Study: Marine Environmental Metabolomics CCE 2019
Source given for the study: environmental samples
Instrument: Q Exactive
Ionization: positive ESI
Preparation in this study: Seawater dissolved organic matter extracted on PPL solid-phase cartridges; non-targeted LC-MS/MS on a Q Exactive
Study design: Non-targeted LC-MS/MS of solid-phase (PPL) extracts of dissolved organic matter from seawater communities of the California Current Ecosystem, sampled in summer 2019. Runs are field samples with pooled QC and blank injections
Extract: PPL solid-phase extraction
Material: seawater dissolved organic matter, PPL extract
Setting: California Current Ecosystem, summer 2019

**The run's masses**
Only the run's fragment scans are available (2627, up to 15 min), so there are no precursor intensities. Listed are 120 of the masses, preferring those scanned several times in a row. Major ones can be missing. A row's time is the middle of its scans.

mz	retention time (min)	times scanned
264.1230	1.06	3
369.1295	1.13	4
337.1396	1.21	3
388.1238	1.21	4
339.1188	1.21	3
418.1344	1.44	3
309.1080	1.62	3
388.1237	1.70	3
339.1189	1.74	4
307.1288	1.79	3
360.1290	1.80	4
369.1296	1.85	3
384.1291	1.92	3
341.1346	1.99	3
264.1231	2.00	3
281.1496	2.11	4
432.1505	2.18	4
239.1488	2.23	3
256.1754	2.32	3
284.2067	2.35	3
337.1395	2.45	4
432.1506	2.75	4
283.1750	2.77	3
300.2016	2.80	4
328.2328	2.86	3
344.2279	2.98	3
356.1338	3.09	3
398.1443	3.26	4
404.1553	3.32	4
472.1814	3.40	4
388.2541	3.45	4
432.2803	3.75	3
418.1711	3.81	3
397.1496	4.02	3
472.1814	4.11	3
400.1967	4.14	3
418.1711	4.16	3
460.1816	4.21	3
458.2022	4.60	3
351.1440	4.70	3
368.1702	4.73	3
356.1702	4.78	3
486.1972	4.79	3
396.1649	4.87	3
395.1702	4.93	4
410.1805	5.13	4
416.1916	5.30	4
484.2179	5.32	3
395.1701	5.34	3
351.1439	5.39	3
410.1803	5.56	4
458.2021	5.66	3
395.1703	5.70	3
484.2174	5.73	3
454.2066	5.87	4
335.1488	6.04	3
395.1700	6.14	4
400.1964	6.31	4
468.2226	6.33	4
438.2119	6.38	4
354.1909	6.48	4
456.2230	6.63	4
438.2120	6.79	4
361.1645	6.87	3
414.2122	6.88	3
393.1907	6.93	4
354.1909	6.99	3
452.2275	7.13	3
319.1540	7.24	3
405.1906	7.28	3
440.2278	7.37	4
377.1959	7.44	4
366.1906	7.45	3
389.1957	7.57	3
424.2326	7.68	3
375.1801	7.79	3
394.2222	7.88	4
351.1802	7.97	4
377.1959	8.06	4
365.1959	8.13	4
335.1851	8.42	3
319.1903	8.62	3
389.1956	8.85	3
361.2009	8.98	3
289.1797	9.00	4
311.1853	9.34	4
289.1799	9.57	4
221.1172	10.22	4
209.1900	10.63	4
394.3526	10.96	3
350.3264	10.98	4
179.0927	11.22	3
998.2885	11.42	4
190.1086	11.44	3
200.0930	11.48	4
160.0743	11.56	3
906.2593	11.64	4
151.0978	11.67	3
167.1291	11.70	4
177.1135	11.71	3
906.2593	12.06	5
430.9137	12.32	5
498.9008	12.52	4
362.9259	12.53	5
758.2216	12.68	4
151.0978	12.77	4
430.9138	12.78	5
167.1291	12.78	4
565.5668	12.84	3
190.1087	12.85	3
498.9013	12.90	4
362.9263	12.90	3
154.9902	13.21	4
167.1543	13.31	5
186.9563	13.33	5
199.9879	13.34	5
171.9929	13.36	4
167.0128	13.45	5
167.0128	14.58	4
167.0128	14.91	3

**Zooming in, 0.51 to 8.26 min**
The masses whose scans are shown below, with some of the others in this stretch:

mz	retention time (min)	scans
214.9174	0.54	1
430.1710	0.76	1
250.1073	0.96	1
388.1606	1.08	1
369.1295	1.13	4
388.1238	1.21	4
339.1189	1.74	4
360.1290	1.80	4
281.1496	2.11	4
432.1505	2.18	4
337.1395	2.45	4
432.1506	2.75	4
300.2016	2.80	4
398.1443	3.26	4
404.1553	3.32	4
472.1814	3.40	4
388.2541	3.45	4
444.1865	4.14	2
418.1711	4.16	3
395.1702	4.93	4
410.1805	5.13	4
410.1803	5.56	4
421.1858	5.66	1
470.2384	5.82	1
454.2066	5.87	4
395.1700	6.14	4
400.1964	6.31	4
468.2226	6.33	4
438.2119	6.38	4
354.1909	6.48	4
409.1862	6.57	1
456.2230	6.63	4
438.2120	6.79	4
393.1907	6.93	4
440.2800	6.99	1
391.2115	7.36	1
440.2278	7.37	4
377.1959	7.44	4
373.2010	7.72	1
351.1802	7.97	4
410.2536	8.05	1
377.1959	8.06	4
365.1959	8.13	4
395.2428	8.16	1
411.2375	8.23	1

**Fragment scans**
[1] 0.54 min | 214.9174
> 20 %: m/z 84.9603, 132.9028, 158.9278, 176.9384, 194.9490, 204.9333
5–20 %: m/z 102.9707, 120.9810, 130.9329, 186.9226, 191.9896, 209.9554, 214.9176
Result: Likely inorganic or metal-containing ion. Confidence 0.80.

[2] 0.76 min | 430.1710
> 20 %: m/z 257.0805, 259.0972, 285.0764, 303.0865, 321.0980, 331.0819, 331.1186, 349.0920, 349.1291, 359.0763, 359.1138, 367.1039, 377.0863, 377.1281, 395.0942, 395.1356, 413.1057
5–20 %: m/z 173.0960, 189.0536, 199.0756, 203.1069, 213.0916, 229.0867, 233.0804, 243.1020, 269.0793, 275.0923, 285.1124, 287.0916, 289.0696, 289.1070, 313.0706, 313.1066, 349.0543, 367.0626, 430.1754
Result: C19H28NO10+; most likely C19H24O10 as [M+NH4]+. No structure assigned.

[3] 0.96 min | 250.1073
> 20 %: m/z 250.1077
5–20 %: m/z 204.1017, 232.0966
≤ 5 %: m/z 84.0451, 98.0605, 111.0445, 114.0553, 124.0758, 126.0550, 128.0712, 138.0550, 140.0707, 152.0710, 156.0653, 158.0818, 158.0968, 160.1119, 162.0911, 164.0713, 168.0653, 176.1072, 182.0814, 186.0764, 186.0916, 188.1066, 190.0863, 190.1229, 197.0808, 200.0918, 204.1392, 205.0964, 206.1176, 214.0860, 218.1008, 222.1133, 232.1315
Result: Ion formula C13H16NO4+; adduct and structure open. Confidence 0.99.
Fragment ions: 84.0451: C4H6NO+ | 98.0605: C5H8NO+ | 111.0445: C6H7O2+ | 114.0553: C5H8NO2+ | 124.0758: C7H10NO+ | 126.0550: C6H8NO2+ | 128.0712: C6H10NO2+ | 138.0550: C7H8NO2+ | 140.0707: C7H10NO2+ | 152.0710: C8H10NO2+ | 156.0653: C7H10NO3+ | 158.0818: C7H12NO3+ | 158.0968: C11H12N+ | 160.1119: C11H14N+ | 162.0911: C10H12NO+ | 164.0713: C9H10NO2+ | 168.0653: C8H10NO3+ | 176.1072: C11H14NO+ | 182.0814: C9H12NO3+ | 186.0764: C8H12NO4+ | 186.0916: C12H12NO+ | 190.0863: C11H12NO2+ | 197.0808: C10H13O4+ | 200.0918: C9H14NO4+ | 204.1017: C12H14NO2+ | 206.1176: C12H16NO2+ | 222.1133: C12H16NO3+ | 250.1077: precursor

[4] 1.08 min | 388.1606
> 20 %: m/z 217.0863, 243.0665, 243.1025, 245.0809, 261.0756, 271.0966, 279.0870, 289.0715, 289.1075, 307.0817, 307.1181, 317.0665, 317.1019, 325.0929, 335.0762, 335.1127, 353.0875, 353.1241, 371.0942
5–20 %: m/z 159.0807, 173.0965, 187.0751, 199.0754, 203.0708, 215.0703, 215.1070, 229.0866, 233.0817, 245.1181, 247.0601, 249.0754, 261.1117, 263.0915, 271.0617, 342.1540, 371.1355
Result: C17H26NO9+; most likely C17H22O9 as [M+NH4]+. No structure assigned. Confidence 0.95.
Fragment ions: 159.0807: C11H11O+ | 187.0751: C12H11O2+ | 199.0754: C13H11O2+ | 203.0708: C12H11O3+ | 215.1070: C14H15O2+ | 229.0866: C14H13O3+ | 243.0665: C14H11O4+ | 243.1025: C15H15O3+ | 245.0809: C14H13O4+ | 245.1181: C15H17O3+ | 263.0915: C14H15O5+ | 271.0617: C15H11O5+ | 271.0966: C16H15O4+ | 279.0870: C14H15O6+ | 289.0715: C15H13O6+ | 289.1075: C16H17O5+ | 307.0817: C15H15O7+ | 307.1181: C16H19O6+ | 325.0929: C15H17O8+ | 335.1127: C17H19O7+ | 353.1241: C17H21O8+ | 371.1355: C17H23O9+

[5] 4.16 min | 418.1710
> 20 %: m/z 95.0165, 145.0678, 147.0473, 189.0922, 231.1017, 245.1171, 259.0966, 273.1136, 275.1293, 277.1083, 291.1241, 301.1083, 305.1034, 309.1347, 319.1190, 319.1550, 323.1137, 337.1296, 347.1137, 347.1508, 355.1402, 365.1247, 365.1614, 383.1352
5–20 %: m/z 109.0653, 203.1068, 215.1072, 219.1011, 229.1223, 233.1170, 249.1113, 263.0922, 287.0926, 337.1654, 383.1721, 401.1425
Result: C18H28NO10+; most likely C18H24O10 as [M+NH4]+. No structure assigned. Confidence 0.91.
Fragment ions: 109.0653: C7H9O+ | 189.0922: C12H13O2+ | 203.1068: C13H15O2+ | 215.1072: C14H15O2+ | 229.1223: C15H17O2+ | 259.0966: C15H15O4+ | 273.1136: C16H17O4+ | 275.1293: C16H19O4+ | 277.1083: C15H17O5+ | 287.0926: C16H15O5+ | 291.1241: C16H19O5+ | 301.1083: C17H17O5+ | 305.1034: C16H17O6+ | 309.1347: C16H21O6+ | 319.1190: C17H19O6+ | 323.1137: C16H19O7+ | 337.1296: C17H21O7+ | 347.1137: C18H19O7+ | 355.1402: C17H23O8+ | 365.1247: C18H21O8+ | 383.1352: C18H23O9+

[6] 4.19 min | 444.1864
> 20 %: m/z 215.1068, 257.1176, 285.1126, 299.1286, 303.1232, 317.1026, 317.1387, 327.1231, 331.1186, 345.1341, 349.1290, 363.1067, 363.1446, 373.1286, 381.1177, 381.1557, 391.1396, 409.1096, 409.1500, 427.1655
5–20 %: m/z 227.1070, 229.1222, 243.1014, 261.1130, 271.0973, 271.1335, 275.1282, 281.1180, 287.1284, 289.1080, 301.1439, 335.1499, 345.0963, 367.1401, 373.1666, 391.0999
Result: C20H30NO10+; most likely C20H26O10 as [M+NH4]+. No structure assigned. Confidence 0.97.
Fragment ions: 215.1068: C14H15O2+ | 227.1070: C15H15O2+ | 229.1222: C15H17O2+ | 261.1130: C15H17O4+ | 271.1335: C17H19O3+ | 275.1282: C16H19O4+ | 281.1180: C18H17O3+ | 285.1126: C17H17O4+ | 287.1284: C17H19O4+ | 299.1286: C18H19O4+ | 301.1439: C18H21O4+ | 303.1232: C17H19O5+ | 317.1026: C17H17O6+ | 317.1387: C18H21O5+ | 327.1231: C19H19O5+ | 331.1186: C18H19O6+ | 335.1499: C18H23O6+ | 345.1341: C19H21O6+ | 349.1290: C18H21O7+ | 363.1446: C19H23O7+ | 367.1401: C18H23O8+ | 373.1286: C20H21O7+ | 381.1557: C19H25O8+ | 391.1396: C20H23O8+ | 409.1500: C20H25O9+

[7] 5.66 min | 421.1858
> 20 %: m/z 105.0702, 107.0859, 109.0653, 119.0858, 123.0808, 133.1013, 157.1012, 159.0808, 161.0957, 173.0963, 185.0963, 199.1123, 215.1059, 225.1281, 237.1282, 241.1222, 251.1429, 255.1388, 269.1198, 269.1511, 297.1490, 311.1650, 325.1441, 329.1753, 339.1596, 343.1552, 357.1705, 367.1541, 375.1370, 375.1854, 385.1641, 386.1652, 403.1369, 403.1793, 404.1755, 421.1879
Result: C22H29O8+; most likely C22H28O8 as [M+H]+. No structure assigned. Confidence 0.89.
Fragment ions: 105.0702: C8H9+ | 107.0859: C8H11+ | 109.0653: C7H9O+ | 119.0858: C9H11+ | 123.0808: C8H11O+ | 133.1013: C10H13+ | 157.1012: C12H13+ | 159.0808: C11H11O+ | 161.0957: C11H13O+ | 185.0963: C13H13O+ | 199.1123: C14H15O+ | 225.1281: C16H17O+ | 237.1282: C17H17O+ | 241.1222: C16H17O2+ | 255.1388: C17H19O2+ | 297.1490: C19H21O3+ | 311.1650: C20H23O3+ | 325.1441: C20H21O4+ | 329.1753: C20H25O4+ | 339.1596: C21H23O4+ | 343.1552: C20H23O5+ | 357.1705: C21H25O5+ | 421.1879: precursor

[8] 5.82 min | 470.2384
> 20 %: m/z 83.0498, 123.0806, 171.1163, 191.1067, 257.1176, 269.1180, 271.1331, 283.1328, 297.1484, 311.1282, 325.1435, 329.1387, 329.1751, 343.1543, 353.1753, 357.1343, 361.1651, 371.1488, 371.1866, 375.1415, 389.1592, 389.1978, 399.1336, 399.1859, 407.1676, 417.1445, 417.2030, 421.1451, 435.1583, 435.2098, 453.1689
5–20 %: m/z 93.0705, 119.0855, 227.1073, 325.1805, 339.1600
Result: C23H36NO9+; most likely C23H32O9 as [M+NH4]+. No structure assigned.

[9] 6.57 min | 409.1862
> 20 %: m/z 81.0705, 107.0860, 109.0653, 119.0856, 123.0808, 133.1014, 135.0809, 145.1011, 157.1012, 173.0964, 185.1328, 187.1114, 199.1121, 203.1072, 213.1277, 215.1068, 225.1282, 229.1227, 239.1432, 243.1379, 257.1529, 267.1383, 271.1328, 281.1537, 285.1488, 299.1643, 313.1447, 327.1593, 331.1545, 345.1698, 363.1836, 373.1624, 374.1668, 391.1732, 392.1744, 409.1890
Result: C21H29O8+; most likely C21H28O8 as [M+H]+. No structure assigned. Confidence 0.96.
Fragment ions: 81.0705: C6H9+ | 107.0860: C8H11+ | 109.0653: C7H9O+ | 119.0856: C9H11+ | 123.0808: C8H11O+ | 133.1014: C10H13+ | 135.0809: C9H11O+ | 145.1011: C11H13+ | 157.1012: C12H13+ | 185.1328: C14H17+ | 199.1121: C14H15O+ | 203.1072: C13H15O2+ | 213.1277: C15H17O+ | 215.1068: C14H15O2+ | 225.1282: C16H17O+ | 229.1227: C15H17O2+ | 239.1432: C17H19O+ | 243.1379: C16H19O2+ | 267.1383: C18H19O2+ | 281.1537: C19H21O2+ | 285.1488: C18H21O3+ | 299.1643: C19H23O3+ | 313.1447: C19H21O4+ | 327.1593: C20H23O4+ | 331.1545: C19H23O5+ | 345.1698: C20H25O5+ | 409.1890: precursor

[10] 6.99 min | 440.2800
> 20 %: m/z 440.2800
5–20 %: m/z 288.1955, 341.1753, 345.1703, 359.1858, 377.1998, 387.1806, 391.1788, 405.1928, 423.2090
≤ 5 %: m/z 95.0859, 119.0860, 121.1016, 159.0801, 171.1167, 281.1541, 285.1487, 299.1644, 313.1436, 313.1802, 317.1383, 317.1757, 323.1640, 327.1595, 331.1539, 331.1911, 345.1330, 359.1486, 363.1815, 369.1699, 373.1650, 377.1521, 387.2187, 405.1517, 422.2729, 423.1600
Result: By mass alone: 121.1016 C9H13+, 119.0860 C9H11+, 95.0859 C7H11+.

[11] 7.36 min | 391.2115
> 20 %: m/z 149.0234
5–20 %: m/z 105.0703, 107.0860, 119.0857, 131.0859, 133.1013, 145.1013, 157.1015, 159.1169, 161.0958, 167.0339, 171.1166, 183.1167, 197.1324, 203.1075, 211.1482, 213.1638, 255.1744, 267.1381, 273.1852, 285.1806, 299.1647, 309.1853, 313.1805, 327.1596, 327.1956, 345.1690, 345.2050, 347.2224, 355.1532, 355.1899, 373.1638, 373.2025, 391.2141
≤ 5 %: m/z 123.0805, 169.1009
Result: C22H31O6+; most likely C22H30O6 as [M+H]+. No structure assigned. Confidence 0.85.
Fragment ions: 105.0703: C8H9+ | 107.0860: C8H11+ | 119.0857: C9H11+ | 123.0805: C8H11O+ | 131.0859: C10H11+ | 133.1013: C10H13+ | 145.1013: C11H13+ | 149.0234: C8H5O3+ | 157.1015: C12H13+ | 159.1169: C12H15+ | 161.0958: C11H13O+ | 167.0339: C8H7O4+ | 169.1009: C13H13+ | 171.1166: C13H15+ | 183.1167: C14H15+ | 197.1324: C15H17+ | 203.1075: C13H15O2+ | 211.1482: C16H19+ | 213.1638: C16H21+ | 255.1744: C18H23O+ | 273.1852: C18H25O2+ | 299.1647: C19H23O3+ | 309.1853: C21H25O2+ | 313.1805: C20H25O3+ | 327.1596: C20H23O4+ | 347.2224: C21H31O4+ | 373.2025: C22H29O5+ | 391.2141: precursor

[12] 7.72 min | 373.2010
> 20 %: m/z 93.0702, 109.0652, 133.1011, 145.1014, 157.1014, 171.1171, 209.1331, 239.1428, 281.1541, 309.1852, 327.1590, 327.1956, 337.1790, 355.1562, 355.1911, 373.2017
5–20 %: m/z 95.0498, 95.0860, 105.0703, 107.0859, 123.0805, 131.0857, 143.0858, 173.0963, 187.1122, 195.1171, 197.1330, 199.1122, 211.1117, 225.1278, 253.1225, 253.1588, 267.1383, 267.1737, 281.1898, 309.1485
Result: C22H29O5+; most likely C22H28O5 as [M+H]+. No structure assigned. Confidence 0.83.
Fragment ions: 93.0702: C7H9+ | 95.0498: C6H7O+ | 95.0860: C7H11+ | 105.0703: C8H9+ | 107.0859: C8H11+ | 109.0652: C7H9O+ | 123.0805: C8H11O+ | 131.0857: C10H11+ | 133.1011: C10H13+ | 143.0858: C11H11+ | 145.1014: C11H13+ | 157.1014: C12H13+ | 171.1171: C13H15+ | 187.1122: C13H15O+ | 195.1171: C15H15+ | 197.1330: C15H17+ | 199.1122: C14H15O+ | 209.1331: C16H17+ | 211.1117: C15H15O+ | 225.1278: C16H17O+ | 253.1225: C17H17O2+ | 253.1588: C18H21O+ | 267.1383: C18H19O2+ | 281.1541: C19H21O2+ | 309.1852: C21H25O2+ | 355.1911: C22H27O4+ | 373.2017: precursor

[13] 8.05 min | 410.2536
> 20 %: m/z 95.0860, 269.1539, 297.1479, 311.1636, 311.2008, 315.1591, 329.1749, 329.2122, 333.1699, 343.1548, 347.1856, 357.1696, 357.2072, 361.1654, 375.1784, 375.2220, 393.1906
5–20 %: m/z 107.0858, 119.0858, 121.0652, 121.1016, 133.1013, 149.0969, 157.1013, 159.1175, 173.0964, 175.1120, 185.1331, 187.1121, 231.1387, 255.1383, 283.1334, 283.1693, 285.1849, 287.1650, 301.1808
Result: C22H36NO6+; most likely C22H32O6 as [M+NH4]+. No structure assigned. Confidence 0.89.
Fragment ions: 95.0860: C7H11+ | 107.0858: C8H11+ | 119.0858: C9H11+ | 121.0652: C8H9O+ | 121.1016: C9H13+ | 133.1013: C10H13+ | 149.0969: C10H13O+ | 157.1013: C12H13+ | 159.1175: C12H15+ | 175.1120: C12H15O+ | 185.1331: C14H17+ | 187.1121: C13H15O+ | 231.1387: C15H19O2+ | 301.1808: C19H25O3+ | 311.2008: C21H27O2+ | 329.1749: C20H25O4+ | 329.2122: C21H29O3+ | 333.1699: C19H25O5+ | 347.1856: C20H27O5+ | 357.2072: C22H29O4+

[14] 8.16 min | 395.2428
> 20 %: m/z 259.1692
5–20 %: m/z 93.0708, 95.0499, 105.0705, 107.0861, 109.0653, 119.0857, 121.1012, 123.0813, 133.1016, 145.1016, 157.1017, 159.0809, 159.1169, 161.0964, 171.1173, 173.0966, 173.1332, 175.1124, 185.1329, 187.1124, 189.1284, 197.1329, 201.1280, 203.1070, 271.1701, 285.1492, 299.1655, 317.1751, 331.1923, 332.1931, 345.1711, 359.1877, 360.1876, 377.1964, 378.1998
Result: C22H35O6+; most likely C22H34O6 as [M+H]+. No structure assigned. Confidence 0.83.
Fragment ions: 93.0708: C7H9+ | 95.0499: C6H7O+ | 105.0705: C8H9+ | 107.0861: C8H11+ | 109.0653: C7H9O+ | 119.0857: C9H11+ | 121.1012: C9H13+ | 123.0813: C8H11O+ | 133.1016: C10H13+ | 145.1016: C11H13+ | 157.1017: C12H13+ | 159.0809: C11H11O+ | 159.1169: C12H15+ | 161.0964: C11H13O+ | 171.1173: C13H15+ | 173.1332: C13H17+ | 175.1124: C12H15O+ | 185.1329: C14H17+ | 187.1124: C13H15O+ | 189.1284: C13H17O+ | 197.1329: C15H17+ | 201.1280: C14H17O+ | 203.1070: C13H15O2+ | 259.1692: C17H23O2+ | 299.1655: C19H23O3+ | 317.1751: C19H25O4+ | 331.1923: C20H27O4+

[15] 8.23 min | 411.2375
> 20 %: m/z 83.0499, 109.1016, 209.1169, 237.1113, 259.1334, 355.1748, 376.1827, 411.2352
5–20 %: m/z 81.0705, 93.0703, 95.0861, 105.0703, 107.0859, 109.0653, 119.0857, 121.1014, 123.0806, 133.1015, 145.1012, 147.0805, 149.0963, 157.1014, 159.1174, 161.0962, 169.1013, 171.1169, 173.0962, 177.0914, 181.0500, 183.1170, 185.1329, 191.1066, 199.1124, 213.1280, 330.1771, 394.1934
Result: By mass alone: 171.1169 C13H15+, 169.1013 C13H13+, 161.0962 C11H13O+, 159.1174 C12H15+, 157.1014 C12H13+, 149.0963 C10H13O+, 147.0805 C10H11O+, 145.1012 C11H13+, 133.1015 C10H13+, 123.0806 C8H11O+, 121.1014 C9H13+, 119.0857 C9H11+, 109.1016 C8H13+, 109.0653 C7H9O+, 107.0859 C8H11+, 105.0703 C8H9+, 95.0861 C7H11+, 93.0703 C7H9+, 83.0499 C5H7O+, 81.0705 C6H9+.

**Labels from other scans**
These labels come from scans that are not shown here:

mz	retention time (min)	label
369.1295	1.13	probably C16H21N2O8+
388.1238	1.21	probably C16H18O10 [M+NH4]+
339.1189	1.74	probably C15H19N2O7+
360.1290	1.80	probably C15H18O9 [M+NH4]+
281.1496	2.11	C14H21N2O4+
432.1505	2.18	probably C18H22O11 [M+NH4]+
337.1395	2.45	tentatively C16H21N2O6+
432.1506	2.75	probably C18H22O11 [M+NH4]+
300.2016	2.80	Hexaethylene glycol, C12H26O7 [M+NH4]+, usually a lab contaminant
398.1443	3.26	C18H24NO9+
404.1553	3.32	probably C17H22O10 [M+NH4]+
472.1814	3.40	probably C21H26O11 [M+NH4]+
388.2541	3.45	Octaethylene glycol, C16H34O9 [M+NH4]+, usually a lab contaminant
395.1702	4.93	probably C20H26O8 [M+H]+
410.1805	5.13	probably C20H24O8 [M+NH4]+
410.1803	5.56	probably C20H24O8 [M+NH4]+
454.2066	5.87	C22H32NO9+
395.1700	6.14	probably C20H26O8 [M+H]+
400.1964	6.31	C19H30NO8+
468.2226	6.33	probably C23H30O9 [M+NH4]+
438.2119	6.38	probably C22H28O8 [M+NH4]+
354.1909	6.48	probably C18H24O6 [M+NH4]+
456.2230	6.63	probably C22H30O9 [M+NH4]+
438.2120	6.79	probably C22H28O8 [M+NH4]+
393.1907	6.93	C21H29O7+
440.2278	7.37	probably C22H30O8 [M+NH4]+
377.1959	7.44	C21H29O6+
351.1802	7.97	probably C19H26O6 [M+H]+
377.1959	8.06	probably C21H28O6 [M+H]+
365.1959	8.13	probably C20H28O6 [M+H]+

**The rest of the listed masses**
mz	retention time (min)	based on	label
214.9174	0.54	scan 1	probably an inorganic or metal-containing ion
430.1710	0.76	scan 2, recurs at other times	probably C19H24O10 [M+NH4]+ (perhaps background, or a peak's tail)
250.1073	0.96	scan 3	C13H16NO4+
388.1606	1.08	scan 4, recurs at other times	probably C17H22O9 [M+NH4]+ (perhaps background, or a peak's tail)
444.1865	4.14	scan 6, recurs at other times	probably C20H26O10 [M+NH4]+ (perhaps background, or a peak's tail)
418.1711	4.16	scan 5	probably C18H24O10 [M+NH4]+
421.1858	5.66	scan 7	probably C22H28O8 [M+H]+
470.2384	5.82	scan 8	probably C23H32O9 [M+NH4]+
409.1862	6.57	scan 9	probably C21H28O8 [M+H]+
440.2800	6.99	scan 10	unknown
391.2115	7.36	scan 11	probably C22H30O6 [M+H]+
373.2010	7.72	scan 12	probably C22H28O5 [M+H]+
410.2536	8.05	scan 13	probably C22H32O6 [M+NH4]+
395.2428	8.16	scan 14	probably C22H34O6 [M+H]+
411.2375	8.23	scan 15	unknown